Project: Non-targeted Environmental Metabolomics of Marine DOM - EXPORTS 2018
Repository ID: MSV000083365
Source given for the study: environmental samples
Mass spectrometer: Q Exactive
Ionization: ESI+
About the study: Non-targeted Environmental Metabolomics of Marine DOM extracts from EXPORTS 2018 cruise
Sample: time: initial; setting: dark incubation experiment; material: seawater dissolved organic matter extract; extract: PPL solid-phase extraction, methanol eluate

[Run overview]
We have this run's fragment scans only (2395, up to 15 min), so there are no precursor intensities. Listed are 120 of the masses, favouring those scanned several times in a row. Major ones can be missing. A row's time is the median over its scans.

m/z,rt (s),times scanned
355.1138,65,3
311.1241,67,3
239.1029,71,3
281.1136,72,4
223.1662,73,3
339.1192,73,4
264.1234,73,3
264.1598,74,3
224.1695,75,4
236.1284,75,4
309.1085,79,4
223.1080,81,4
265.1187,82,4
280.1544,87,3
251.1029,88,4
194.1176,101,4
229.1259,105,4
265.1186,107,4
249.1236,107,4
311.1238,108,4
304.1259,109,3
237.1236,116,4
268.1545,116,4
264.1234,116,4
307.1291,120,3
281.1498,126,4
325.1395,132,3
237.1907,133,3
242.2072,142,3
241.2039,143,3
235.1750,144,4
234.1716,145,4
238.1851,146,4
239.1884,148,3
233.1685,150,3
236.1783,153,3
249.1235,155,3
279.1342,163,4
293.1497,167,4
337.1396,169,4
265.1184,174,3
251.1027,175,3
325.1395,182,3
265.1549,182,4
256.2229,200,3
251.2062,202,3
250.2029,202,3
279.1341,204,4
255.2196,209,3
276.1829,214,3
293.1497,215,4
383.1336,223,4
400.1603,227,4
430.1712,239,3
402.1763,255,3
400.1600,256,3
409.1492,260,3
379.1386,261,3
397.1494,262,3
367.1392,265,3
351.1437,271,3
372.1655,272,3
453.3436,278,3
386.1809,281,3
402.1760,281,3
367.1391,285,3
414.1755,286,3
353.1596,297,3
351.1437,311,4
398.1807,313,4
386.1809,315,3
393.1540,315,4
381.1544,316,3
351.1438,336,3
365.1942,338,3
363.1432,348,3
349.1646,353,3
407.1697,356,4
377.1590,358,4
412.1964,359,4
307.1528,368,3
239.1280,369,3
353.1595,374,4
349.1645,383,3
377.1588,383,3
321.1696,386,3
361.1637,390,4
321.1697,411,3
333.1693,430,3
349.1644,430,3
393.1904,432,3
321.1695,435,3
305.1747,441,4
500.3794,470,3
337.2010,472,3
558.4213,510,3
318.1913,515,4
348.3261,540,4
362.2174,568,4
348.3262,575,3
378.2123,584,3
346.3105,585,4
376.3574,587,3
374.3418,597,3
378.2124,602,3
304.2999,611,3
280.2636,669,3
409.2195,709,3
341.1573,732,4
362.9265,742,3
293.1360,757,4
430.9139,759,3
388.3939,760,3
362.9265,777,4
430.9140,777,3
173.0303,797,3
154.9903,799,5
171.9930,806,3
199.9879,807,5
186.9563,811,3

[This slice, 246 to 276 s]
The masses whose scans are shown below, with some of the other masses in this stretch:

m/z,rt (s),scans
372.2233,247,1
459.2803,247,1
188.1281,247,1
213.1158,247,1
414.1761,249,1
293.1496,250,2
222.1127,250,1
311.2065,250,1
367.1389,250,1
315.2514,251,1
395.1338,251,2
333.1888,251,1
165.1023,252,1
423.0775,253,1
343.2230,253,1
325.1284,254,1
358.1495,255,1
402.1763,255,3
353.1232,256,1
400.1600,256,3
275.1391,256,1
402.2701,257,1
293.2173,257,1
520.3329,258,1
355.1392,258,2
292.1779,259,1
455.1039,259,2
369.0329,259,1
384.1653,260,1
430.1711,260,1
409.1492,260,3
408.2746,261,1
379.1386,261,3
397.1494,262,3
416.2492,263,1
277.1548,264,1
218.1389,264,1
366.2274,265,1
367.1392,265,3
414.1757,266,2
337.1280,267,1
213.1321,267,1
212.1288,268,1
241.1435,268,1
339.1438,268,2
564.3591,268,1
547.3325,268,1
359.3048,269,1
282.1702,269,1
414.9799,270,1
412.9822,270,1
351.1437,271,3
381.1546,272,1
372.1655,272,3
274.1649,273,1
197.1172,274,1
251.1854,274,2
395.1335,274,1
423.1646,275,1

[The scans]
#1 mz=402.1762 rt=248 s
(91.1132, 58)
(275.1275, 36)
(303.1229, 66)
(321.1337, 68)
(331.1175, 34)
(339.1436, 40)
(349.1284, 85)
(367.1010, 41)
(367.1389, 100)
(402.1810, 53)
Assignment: Likely formula C18H24O9 ([M+NH4]+, ion C18H28NO9+). (p = 0.97).
Peaks:
- m/z 275.1275 C16H19O4+
- m/z 303.1229 C17H19O5+
- m/z 321.1337 C17H21O6+
- m/z 331.1175 C18H19O6+
- m/z 339.1436 C17H23O7+
- m/z 349.1284 C18H21O7+
- m/z 367.1389 C18H23O8+

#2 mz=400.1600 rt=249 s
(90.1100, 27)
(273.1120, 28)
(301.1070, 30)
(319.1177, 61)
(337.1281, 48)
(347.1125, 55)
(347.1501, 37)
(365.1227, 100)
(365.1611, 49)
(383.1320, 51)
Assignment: Likely formula C18H22O9 ([M+NH4]+, ion C18H26NO9+). (p = 0.97).
Peaks:
- m/z 273.1120 C16H17O4+
- m/z 301.1070 C17H17O5+
- m/z 319.1177 C17H19O6+
- m/z 337.1281 C17H21O7+
- m/z 347.1125 C18H19O7+
- m/z 365.1227 C18H21O8+

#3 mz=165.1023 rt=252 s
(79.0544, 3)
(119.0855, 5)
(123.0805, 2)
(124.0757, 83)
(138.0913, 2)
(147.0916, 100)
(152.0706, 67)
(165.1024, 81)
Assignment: Composition C9H13N2O+; not identified further. (p = 1.00). Class: Pyridines and derivatives.
Peaks:
- m/z 124.0757 C7H10NO+
- m/z 147.0916 C9H11N2+
- m/z 165.1024 C9H13N2O+ (precursor)

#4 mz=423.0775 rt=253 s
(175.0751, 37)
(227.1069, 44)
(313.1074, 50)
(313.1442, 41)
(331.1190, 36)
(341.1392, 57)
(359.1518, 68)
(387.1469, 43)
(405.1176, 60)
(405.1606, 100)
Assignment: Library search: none. Formula: undetermined.

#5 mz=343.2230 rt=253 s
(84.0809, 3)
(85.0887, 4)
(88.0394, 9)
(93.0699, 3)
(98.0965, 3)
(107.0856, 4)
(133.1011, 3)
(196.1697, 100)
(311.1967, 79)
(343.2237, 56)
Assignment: Tentative composition C17H31N2O5+. This scan alone may not settle the call. (p = 0.80).
Peaks:
- m/z 88.0394 C3H6NO2+
- m/z 196.1697 C12H22NO+
- m/z 311.1967 C16H27N2O4+
- m/z 343.2237 C17H31N2O5+ (precursor)

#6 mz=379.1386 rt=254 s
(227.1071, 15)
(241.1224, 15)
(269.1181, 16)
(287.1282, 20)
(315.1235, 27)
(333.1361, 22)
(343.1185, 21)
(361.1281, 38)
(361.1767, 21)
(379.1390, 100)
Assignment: Composition C19H23O8+; not identified further. (p = 0.98).
Peaks:
- m/z 227.1071 C15H15O2+
- m/z 241.1224 C16H17O2+
- m/z 269.1181 C17H17O3+
- m/z 287.1282 C17H19O4+
- m/z 315.1235 C18H19O5+
- m/z 343.1185 C19H19O6+
- m/z 361.1281 C19H21O7+
- m/z 379.1390 C19H23O8+ (precursor)

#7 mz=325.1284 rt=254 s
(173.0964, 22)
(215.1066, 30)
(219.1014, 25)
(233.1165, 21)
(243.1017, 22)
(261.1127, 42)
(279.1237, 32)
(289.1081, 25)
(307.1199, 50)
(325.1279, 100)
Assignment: Likely formula C16H20O7 ([M+H]+, ion C16H21O7+). (p = 0.84).
Peaks:
- m/z 173.0964 C12H13O+
- m/z 215.1066 C14H15O2+
- m/z 219.1014 C13H15O3+
- m/z 233.1165 C14H17O3+
- m/z 243.1017 C15H15O3+
- m/z 261.1127 C15H17O4+
- m/z 279.1237 C15H19O5+
- m/z 289.1081 C16H17O5+
- m/z 325.1279 C16H21O7+ (precursor)

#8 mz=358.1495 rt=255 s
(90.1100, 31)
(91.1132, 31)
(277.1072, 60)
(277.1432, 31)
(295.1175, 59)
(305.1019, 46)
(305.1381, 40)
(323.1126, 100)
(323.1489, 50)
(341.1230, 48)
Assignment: Likely formula C16H20O8 ([M+NH4]+, ion C16H24NO8+). (p = 0.96).
Peaks:
- m/z 277.1072 C15H17O5+
- m/z 295.1175 C15H19O6+
- m/z 305.1019 C16H17O6+
- m/z 323.1126 C16H19O7+
- m/z 341.1230 C16H21O8+

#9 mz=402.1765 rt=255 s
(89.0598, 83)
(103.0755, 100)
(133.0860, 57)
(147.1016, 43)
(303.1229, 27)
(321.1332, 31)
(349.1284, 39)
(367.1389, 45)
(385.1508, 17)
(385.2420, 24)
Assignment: Likely formula C18H24O9 ([M+NH4]+, ion C18H28NO9+). (p = 0.98).
Peaks:
- m/z 89.0598 C4H9O2+
- m/z 103.0755 C5H11O2+
- m/z 133.0860 C6H13O3+
- m/z 147.1016 C7H15O3+
- m/z 303.1229 C17H19O5+
- m/z 321.1332 C17H21O6+
- m/z 349.1284 C18H21O7+
- m/z 367.1389 C18H23O8+

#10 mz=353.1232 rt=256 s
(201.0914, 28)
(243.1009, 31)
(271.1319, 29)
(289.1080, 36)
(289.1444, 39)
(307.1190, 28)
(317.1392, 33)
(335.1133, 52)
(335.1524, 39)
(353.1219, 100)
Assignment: Likely formula C17H20O8 ([M+H]+, ion C17H21O8+). (p = 0.88).
Peaks:
- m/z 201.0914 C13H13O2+
- m/z 243.1009 C15H15O3+
- m/z 289.1080 C16H17O5+
- m/z 335.1133 C17H19O7+
- m/z 353.1219 C17H21O8+ (precursor)

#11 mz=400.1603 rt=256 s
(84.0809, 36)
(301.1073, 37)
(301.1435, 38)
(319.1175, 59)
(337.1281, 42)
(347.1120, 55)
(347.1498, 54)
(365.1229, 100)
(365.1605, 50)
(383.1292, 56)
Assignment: Composition C18H26NO9+; not identified further. (p = 1.00).
Peaks:
- m/z 301.1073 C17H17O5+
- m/z 319.1175 C17H19O6+
- m/z 337.1281 C17H21O7+
- m/z 347.1120 C18H19O7+
- m/z 365.1229 C18H21O8+

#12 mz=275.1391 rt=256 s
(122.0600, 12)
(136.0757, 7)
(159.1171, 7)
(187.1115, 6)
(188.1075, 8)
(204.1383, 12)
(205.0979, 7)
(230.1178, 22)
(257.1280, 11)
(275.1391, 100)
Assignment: Composition C15H19N2O3+; not identified further. (p = 1.00).
Peaks:
- m/z 122.0600 C7H8NO+
- m/z 136.0757 C8H10NO+
- m/z 159.1171 C12H15+
- m/z 187.1115 C13H15O+
- m/z 188.1075 C12H14NO+
- m/z 204.1383 C13H18NO+
- m/z 205.0979 C11H13N2O2+
- m/z 230.1178 C14H16NO2+
- m/z 257.1280 C15H17N2O2+
- m/z 275.1391 C15H19N2O3+ (precursor)

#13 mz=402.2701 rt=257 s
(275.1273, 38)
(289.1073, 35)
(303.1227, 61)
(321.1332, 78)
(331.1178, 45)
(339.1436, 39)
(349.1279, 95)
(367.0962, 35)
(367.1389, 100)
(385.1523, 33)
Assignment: Likely formula C17H36O9 ([M+NH4]+, ion C17H40NO9+). Some main peaks are unassigned, so the spectrum may be mixed.

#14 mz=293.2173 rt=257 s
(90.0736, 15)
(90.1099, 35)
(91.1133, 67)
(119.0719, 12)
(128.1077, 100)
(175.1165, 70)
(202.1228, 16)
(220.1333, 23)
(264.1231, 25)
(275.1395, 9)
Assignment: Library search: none. Formula: undetermined.

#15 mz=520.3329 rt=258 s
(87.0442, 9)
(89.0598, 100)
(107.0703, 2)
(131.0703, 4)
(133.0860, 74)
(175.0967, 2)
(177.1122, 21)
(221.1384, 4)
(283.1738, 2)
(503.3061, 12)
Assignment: undecaethylene glycol, C22H46O12, [M+NH4]+, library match (level 2). SMILES OCCOCCOCCOCCOCCOCCOCCOCCOCCOCCOCCO. (Organooxygen compounds).
Peaks:
- m/z 87.0442 C4H7O2+
- m/z 89.0598 C4H9O2+ from *CCOCCO
- m/z 131.0703 C6H11O3+
- m/z 133.0860 C6H13O3+ from *CCOCCOCCO
- m/z 175.0967 C8H15O4+
- m/z 177.1122 C8H17O4+ from *CCOCCOCCOCCO
- m/z 221.1384 C10H21O5+ from *CCOCCOCCOCCOCCO
- m/z 503.3061 C22H47O12+

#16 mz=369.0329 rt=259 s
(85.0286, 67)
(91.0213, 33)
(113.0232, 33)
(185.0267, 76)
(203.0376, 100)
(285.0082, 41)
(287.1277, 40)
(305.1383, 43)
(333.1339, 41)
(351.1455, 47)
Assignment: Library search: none. Formula: undetermined. Low-mass fragments fit 113.0232 C5H5O3+, 85.0286 C4H5O2+.

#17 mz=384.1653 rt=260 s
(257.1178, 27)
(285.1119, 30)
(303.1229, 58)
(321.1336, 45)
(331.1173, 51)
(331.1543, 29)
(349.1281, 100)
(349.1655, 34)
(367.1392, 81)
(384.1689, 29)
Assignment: Likely formula C18H22O8 ([M+NH4]+, ion C18H26NO8+). (p = 0.96).
Peaks:
- m/z 257.1178 C16H17O3+
- m/z 285.1119 C17H17O4+
- m/z 303.1229 C17H19O5+
- m/z 321.1336 C17H21O6+
- m/z 331.1173 C18H19O6+
- m/z 349.1281 C18H21O7+
- m/z 367.1392 C18H23O8+
- m/z 384.1689 C18H26NO8+ (precursor)

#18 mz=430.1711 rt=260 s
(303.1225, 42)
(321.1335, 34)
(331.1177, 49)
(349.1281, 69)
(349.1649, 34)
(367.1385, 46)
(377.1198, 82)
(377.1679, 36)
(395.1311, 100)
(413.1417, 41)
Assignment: Composition C19H28NO10+; not identified further. (p = 1.00).
Peaks:
- m/z 303.1225 C17H19O5+
- m/z 321.1335 C17H21O6+
- m/z 331.1177 C18H19O6+
- m/z 349.1281 C18H21O7+
- m/z 367.1385 C18H23O8+
- m/z 377.1679 C16H27NO9+•

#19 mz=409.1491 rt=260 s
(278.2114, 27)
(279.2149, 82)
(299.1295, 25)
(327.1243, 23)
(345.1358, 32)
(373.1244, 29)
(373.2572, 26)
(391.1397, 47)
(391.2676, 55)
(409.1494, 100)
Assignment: Composition C20H25O9+; not identified further. This scan alone may not settle the call.

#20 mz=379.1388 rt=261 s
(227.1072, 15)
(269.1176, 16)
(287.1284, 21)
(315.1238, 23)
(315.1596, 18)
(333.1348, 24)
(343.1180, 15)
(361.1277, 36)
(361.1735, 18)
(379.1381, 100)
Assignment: Composition C19H23O8+; not identified further. (p = 0.98).
Peaks:
- m/z 227.1072 C15H15O2+
- m/z 269.1176 C17H17O3+
- m/z 287.1284 C17H19O4+
- m/z 315.1238 C18H19O5+
- m/z 343.1180 C19H19O6+
- m/z 361.1277 C19H21O7+
- m/z 379.1381 C19H23O8+ (precursor)

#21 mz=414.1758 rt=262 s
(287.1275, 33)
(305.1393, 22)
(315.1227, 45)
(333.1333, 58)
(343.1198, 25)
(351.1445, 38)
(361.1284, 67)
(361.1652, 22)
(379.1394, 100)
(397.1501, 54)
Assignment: Likely formula C19H24O9 ([M+NH4]+, ion C19H28NO9+). (p = 0.98).
Peaks:
- m/z 287.1275 C17H19O4+
- m/z 305.1393 C17H21O5+
- m/z 315.1227 C18H19O5+
- m/z 333.1333 C18H21O6+
- m/z 351.1445 C18H23O7+
- m/z 361.1284 C19H21O7+
- m/z 379.1394 C19H23O8+
- m/z 397.1501 C19H25O9+

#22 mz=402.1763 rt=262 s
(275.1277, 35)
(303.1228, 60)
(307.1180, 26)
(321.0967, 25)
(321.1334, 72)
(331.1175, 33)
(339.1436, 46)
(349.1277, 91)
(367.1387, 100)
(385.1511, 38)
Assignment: Likely formula C18H24O9 ([M+NH4]+, ion C18H28NO9+). (p = 0.96).
Peaks:
- m/z 275.1277 C16H19O4+
- m/z 303.1228 C17H19O5+
- m/z 307.1180 C16H19O6+
- m/z 321.0967 C16H17O7+
- m/z 321.1334 C17H21O6+
- m/z 331.1175 C18H19O6+
- m/z 339.1436 C17H23O7+
- m/z 349.1277 C18H21O7+
- m/z 367.1387 C18H23O8+

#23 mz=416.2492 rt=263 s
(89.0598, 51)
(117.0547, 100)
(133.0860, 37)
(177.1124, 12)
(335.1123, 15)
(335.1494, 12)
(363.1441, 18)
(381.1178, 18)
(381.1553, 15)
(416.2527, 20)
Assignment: [M+NH4]+ of C17H34O10; a weak lead is COC(=O)COCCOCCOCCOCCOCCOCCOCCO or something close to it. (p = 0.52). Class: Carboxylic acids and derivatives.
Candidates for C17H34O10 [M+NH4]+, with the chance of each:
- COC(=O)COCCOCCOCCOCCOCCOCCOCCO: 38%
- none of these: 62%
Peaks:
- m/z 89.0598 C4H9O2+
- m/z 117.0547 C5H9O3+
- m/z 133.0860 C6H13O3+
- m/z 177.1124 C8H17O4+
- m/z 416.2527 C17H38NO10+ (precursor)

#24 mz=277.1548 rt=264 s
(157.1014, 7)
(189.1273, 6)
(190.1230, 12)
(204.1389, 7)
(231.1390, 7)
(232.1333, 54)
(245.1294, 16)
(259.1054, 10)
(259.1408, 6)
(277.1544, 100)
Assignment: Composition C15H21N2O3+; not identified further. (p = 0.98).
Peaks:
- m/z 157.1014 C12H13+
- m/z 189.1273 C13H17O+
- m/z 190.1230 C12H16NO+
- m/z 204.1389 C13H18NO+
- m/z 232.1333 C14H18NO2+
- m/z 245.1294 C14H17N2O2+
- m/z 277.1544 C15H21N2O3+ (precursor)

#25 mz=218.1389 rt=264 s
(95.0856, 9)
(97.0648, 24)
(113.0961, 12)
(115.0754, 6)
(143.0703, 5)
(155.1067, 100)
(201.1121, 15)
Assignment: Composition C10H20NO4+; not identified further. (p = 1.00).
Peaks:
- m/z 95.0856 C7H11+
- m/z 97.0648 C6H9O+
- m/z 113.0961 C7H13O+
- m/z 115.0754 C6H11O2+
- m/z 143.0703 C7H11O3+
- m/z 155.1067 C9H15O2+
- m/z 201.1121 C10H17O4+

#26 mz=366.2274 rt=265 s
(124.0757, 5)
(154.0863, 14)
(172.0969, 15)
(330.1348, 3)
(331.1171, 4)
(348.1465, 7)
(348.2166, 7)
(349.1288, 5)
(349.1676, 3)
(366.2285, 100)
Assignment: Composition C20H32NO5+; not identified further. (p = 0.91).
Peaks:
- m/z 124.0757 C7H10NO+
- m/z 154.0863 C8H12NO2+
- m/z 172.0969 C8H14NO3+
- m/z 348.2166 C20H30NO4+
- m/z 366.2285 C20H32NO5+ (precursor)

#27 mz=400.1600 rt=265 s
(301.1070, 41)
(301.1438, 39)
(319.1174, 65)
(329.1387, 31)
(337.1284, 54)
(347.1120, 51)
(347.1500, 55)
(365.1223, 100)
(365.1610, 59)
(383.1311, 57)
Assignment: Likely formula C18H22O9 ([M+NH4]+, ion C18H26NO9+). (p = 0.97).
Peaks:
- m/z 301.1070 C17H17O5+
- m/z 319.1174 C17H19O6+
- m/z 337.1284 C17H21O7+
- m/z 347.1120 C18H19O7+
- m/z 365.1223 C18H21O8+

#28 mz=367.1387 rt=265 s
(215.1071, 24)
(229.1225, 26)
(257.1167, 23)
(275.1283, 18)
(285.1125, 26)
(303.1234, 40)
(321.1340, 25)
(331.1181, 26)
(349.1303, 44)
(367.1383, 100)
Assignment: Likely formula C18H22O8 ([M+H]+, ion C18H23O8+). (p = 0.87).
Peaks:
- m/z 215.1071 C14H15O2+
- m/z 229.1225 C15H17O2+
- m/z 257.1167 C16H17O3+
- m/z 275.1283 C16H19O4+
- m/z 285.1125 C17H17O4+
- m/z 303.1234 C17H19O5+
- m/z 321.1340 C17H21O6+
- m/z 331.1181 C18H19O6+
- m/z 367.1383 C18H23O8+ (precursor)

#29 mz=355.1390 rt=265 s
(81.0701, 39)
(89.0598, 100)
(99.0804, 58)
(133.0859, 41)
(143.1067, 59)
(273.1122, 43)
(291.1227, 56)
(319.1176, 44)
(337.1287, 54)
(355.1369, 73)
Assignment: Composition C17H23O8+; not identified further. (p = 1.00).
Peaks:
- m/z 81.0701 C6H9+
- m/z 89.0598 C4H9O2+
- m/z 99.0804 C6H11O+
- m/z 133.0859 C6H13O3+
- m/z 143.1067 C8H15O2+
- m/z 273.1122 C16H17O4+
- m/z 291.1227 C16H19O5+
- m/z 319.1176 C17H19O6+
- m/z 337.1287 C17H21O7+
- m/z 355.1369 C17H23O8+ (precursor)

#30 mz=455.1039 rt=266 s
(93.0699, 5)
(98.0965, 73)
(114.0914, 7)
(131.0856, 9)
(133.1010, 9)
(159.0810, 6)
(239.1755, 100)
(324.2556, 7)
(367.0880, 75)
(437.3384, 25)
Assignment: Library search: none. Tentative formulas, best first: C20H24ClN2O6S+, score 0.22. Low-mass fragments fit 133.1010 C10H13+, 131.0856 C10H11+, 114.0914 C6H12NO+, 98.0965 C6H12N+, 93.0699 C7H9+.

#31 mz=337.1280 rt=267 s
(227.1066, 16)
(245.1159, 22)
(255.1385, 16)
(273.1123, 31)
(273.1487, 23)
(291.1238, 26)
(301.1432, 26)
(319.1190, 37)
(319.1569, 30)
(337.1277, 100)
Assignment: Composition C17H21O7+; not identified further. (p = 0.98).
Peaks:
- m/z 227.1066 C15H15O2+
- m/z 273.1123 C16H17O4+
- m/z 291.1238 C16H19O5+
- m/z 337.1277 C17H21O7+ (precursor)

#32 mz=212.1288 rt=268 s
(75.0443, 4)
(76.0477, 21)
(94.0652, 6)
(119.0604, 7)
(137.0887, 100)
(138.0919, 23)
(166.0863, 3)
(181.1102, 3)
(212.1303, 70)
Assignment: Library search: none. Formula: undetermined. Low-mass fragments fit 94.0652 C6H8N+.

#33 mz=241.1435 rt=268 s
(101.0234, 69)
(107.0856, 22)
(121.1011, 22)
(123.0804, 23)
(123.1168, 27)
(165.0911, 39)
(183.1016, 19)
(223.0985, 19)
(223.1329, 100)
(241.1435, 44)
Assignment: Likely formula C13H20O4 ([M+H]+, ion C13H21O4+). (p = 0.95).
Peaks:
- m/z 101.0234 C4H5O3+
- m/z 107.0856 C8H11+
- m/z 121.1011 C9H13+
- m/z 123.1168 C9H15+
- m/z 165.0911 C10H13O2+
- m/z 183.1016 C10H15O3+
- m/z 223.1329 C13H19O3+
- m/z 241.1435 C13H21O4+ (precursor)

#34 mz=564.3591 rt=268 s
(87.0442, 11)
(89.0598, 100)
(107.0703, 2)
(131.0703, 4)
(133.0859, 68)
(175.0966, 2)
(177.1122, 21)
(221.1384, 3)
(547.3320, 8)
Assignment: Neutral formula C24H50O13 ([M+NH4]+); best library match dodecaethylene glycol, SMILES OCCOCCOCCOCCOCCOCCOCCOCCOCCOCCOCCOCCO.
Peaks:
- m/z 87.0442 C4H7O2+
- m/z 89.0598 C4H9O2+ from *CCOCCO
- m/z 131.0703 C6H11O3+
- m/z 133.0859 C6H13O3+ from *CCOCCOCCO
- m/z 175.0966 C8H15O4+
- m/z 177.1122 C8H17O4+ from *CCOCCOCCOCCO
- m/z 221.1384 C10H21O5+ from *CCOCCOCCOCCOCCO
- m/z 547.3320 C24H51O13+

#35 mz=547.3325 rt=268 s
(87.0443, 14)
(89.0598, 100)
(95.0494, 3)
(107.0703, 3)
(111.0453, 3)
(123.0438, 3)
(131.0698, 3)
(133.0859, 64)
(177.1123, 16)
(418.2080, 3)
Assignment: Elutes with scan 34, and together they fit one molecule, C24H50O13, as [M+NH4]+ there and [M+H]+ here. Likely dodecaethylene glycol, OCCOCCOCCOCCOCCOCCOCCOCCOCCOCCOCCOCCO (C24H50O13, [M+H]+). (p = 0.84).
Candidates for C24H50O13 [M+H]+, with the chance of each:
- dodecaethylene glycol, OCCOCCOCCOCCOCCOCCOCCOCCOCCOCCOCCOCCO: 84%
- none of these: 16%
Peaks:
- m/z 87.0443 C4H7O2+
- m/z 89.0598 C4H9O2+ from *CCOCCO
- m/z 133.0859 C6H13O3+ from *CCOCCOCCO
- m/z 177.1123 C8H17O4+ from *CCOCCOCCOCCO

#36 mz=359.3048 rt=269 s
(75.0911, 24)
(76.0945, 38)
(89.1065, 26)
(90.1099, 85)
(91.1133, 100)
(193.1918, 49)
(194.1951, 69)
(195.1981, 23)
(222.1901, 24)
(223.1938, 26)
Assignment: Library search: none. Formula: undetermined.

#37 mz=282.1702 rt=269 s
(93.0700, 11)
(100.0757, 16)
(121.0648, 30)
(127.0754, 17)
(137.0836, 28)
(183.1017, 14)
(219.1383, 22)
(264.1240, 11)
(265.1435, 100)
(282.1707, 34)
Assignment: Composition C15H24NO4+; not identified further. (p = 1.00).
Peaks:
- m/z 93.0700 C7H9+
- m/z 121.0648 C8H9O+
- m/z 127.0754 C7H11O2+
- m/z 183.1017 C10H15O3+
- m/z 219.1383 C14H19O2+
- m/z 265.1435 C15H21O4+
- m/z 282.1707 C15H24NO4+ (precursor)

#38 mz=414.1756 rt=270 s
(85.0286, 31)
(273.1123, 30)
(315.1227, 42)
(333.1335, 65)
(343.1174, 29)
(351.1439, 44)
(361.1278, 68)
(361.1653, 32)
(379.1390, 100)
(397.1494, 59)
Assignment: Composition C19H28NO9+; not identified further. (p = 1.00).
Peaks:
- m/z 85.0286 C4H5O2+
- m/z 273.1123 C16H17O4+
- m/z 315.1227 C18H19O5+
- m/z 333.1335 C18H21O6+
- m/z 343.1174 C19H19O6+
- m/z 351.1439 C18H23O7+
- m/z 361.1278 C19H21O7+
- m/z 379.1390 C19H23O8+
- m/z 397.1494 C19H25O9+

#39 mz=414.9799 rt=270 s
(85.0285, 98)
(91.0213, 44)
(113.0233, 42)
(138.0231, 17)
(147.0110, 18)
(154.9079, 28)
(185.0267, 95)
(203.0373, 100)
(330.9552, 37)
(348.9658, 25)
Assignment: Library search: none. Formula: undetermined. Low-mass fragments fit 113.0233 C5H5O3+, 85.0285 C4H5O2+.

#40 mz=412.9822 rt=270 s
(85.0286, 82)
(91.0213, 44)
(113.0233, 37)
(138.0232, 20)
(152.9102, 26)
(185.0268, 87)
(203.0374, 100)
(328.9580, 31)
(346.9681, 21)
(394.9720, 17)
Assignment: Reads as metal adduct ion. (p = 0.55)

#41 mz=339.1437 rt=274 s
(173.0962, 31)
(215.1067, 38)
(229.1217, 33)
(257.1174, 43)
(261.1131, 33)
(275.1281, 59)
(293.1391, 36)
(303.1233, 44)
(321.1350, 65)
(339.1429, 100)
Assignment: Likely formula C17H22O7 ([M+H]+, ion C17H23O7+). (p = 0.95).
Peaks:
- m/z 173.0962 C12H13O+
- m/z 215.1067 C14H15O2+
- m/z 229.1217 C15H17O2+
- m/z 257.1174 C16H17O3+
- m/z 261.1131 C15H17O4+
- m/z 275.1281 C16H19O4+
- m/z 293.1391 C16H21O5+
- m/z 303.1233 C17H19O5+
- m/z 339.1429 C17H23O7+ (precursor)

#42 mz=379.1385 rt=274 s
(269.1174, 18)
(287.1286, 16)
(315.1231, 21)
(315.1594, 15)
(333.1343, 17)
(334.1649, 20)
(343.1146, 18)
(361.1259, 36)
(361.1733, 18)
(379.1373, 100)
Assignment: This mass peaks at the same time as that of scan 21, and together they fit one molecule, C19H24O9, as [M+NH4]+ there and [M+H-H2O]+ here. The ion is then C19H23O8+.
Peaks:
- m/z 269.1174 C17H17O3+
- m/z 287.1286 C17H19O4+
- m/z 315.1231 C18H19O5+
- m/z 333.1343 C18H21O6+
- m/z 379.1373 C19H23O8+ (precursor)

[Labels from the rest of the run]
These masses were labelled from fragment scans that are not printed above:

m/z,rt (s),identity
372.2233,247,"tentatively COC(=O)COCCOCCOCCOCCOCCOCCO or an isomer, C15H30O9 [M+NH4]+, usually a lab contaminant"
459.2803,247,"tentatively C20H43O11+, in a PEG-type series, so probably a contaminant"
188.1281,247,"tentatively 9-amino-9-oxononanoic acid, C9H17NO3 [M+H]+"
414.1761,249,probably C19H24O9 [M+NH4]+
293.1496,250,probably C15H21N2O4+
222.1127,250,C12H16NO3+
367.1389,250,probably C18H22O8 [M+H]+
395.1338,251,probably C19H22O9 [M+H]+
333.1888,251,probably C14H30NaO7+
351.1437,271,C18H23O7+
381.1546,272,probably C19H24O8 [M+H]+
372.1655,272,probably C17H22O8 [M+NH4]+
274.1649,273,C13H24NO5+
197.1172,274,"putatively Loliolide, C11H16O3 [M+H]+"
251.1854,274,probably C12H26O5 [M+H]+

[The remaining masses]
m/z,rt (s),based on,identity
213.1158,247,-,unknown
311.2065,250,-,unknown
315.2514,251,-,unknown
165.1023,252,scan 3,C9H13N2O+
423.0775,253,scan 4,unknown
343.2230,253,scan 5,tentatively C17H31N2O5+
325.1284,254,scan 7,probably C16H20O7 [M+H]+
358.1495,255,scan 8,probably C16H20O8 [M+NH4]+
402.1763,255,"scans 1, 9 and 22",probably C18H24O9 [M+NH4]+
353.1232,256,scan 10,probably C17H20O8 [M+H]+
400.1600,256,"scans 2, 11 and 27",probably C18H22O9 [M+NH4]+
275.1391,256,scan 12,C15H19N2O3+
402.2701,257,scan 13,probably C17H36O9 [M+NH4]+ (the spectrum may be mixed)
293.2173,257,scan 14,unknown
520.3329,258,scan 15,"putatively undecaethylene glycol, C22H46O12 [M+NH4]+, usually a lab contaminant"
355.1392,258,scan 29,C17H23O8+
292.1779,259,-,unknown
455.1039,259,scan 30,unknown
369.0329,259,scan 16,unknown
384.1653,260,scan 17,probably C18H22O8 [M+NH4]+
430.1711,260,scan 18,C19H28NO10+
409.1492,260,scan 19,probably C20H25O9+
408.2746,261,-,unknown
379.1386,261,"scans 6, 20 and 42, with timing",probably [M+H-H2O]+ of the molecule that gives 414.1757 (C19H24O9)
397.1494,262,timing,probably [M+H]+ of the molecule that gives 414.1757 (C19H24O9)
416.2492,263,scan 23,"tentatively COC(=O)COCCOCCOCCOCCOCCOCCOCCO or an isomer, C17H34O10 [M+NH4]+, usually a lab contaminant"
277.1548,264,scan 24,C15H21N2O3+
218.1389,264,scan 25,C10H20NO4+
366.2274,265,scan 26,C20H32NO5+
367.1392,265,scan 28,probably C18H22O8 [M+H]+
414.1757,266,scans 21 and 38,probably C19H24O9 [M+NH4]+
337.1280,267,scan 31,C17H21O7+
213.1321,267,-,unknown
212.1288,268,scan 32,unknown
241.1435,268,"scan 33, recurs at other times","probably C13H20O4 [M+H]+ (perhaps background, or a peak's tail)"
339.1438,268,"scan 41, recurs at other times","probably C17H22O7 [M+H]+ (perhaps background, or a peak's tail)"
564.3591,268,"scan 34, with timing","probably [M+NH4]+ of the molecule that gives 547.3325 (likely dodecaethylene glycol), usually a lab contaminant"
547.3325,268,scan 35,"likely dodecaethylene glycol, C24H50O13 [M+H]+, usually a lab contaminant"
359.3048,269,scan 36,unknown
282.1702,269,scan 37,C15H24NO4+
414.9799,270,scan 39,unknown
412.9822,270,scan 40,probably a metal adduct ion
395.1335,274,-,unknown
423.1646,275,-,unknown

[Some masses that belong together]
- At 266 s, 3 masses probably come from one molecule, C19H24O9: 414.1757 [M+NH4]+, 397.1494 [M+H]+ and 379.1386 [M+H-H2O]+.
- At 268 s, 2 masses probably come from one molecule, likely dodecaethylene glycol (C24H50O13), usually a lab contaminant: 547.3325 [M+H]+ and 564.3591 [M+NH4]+.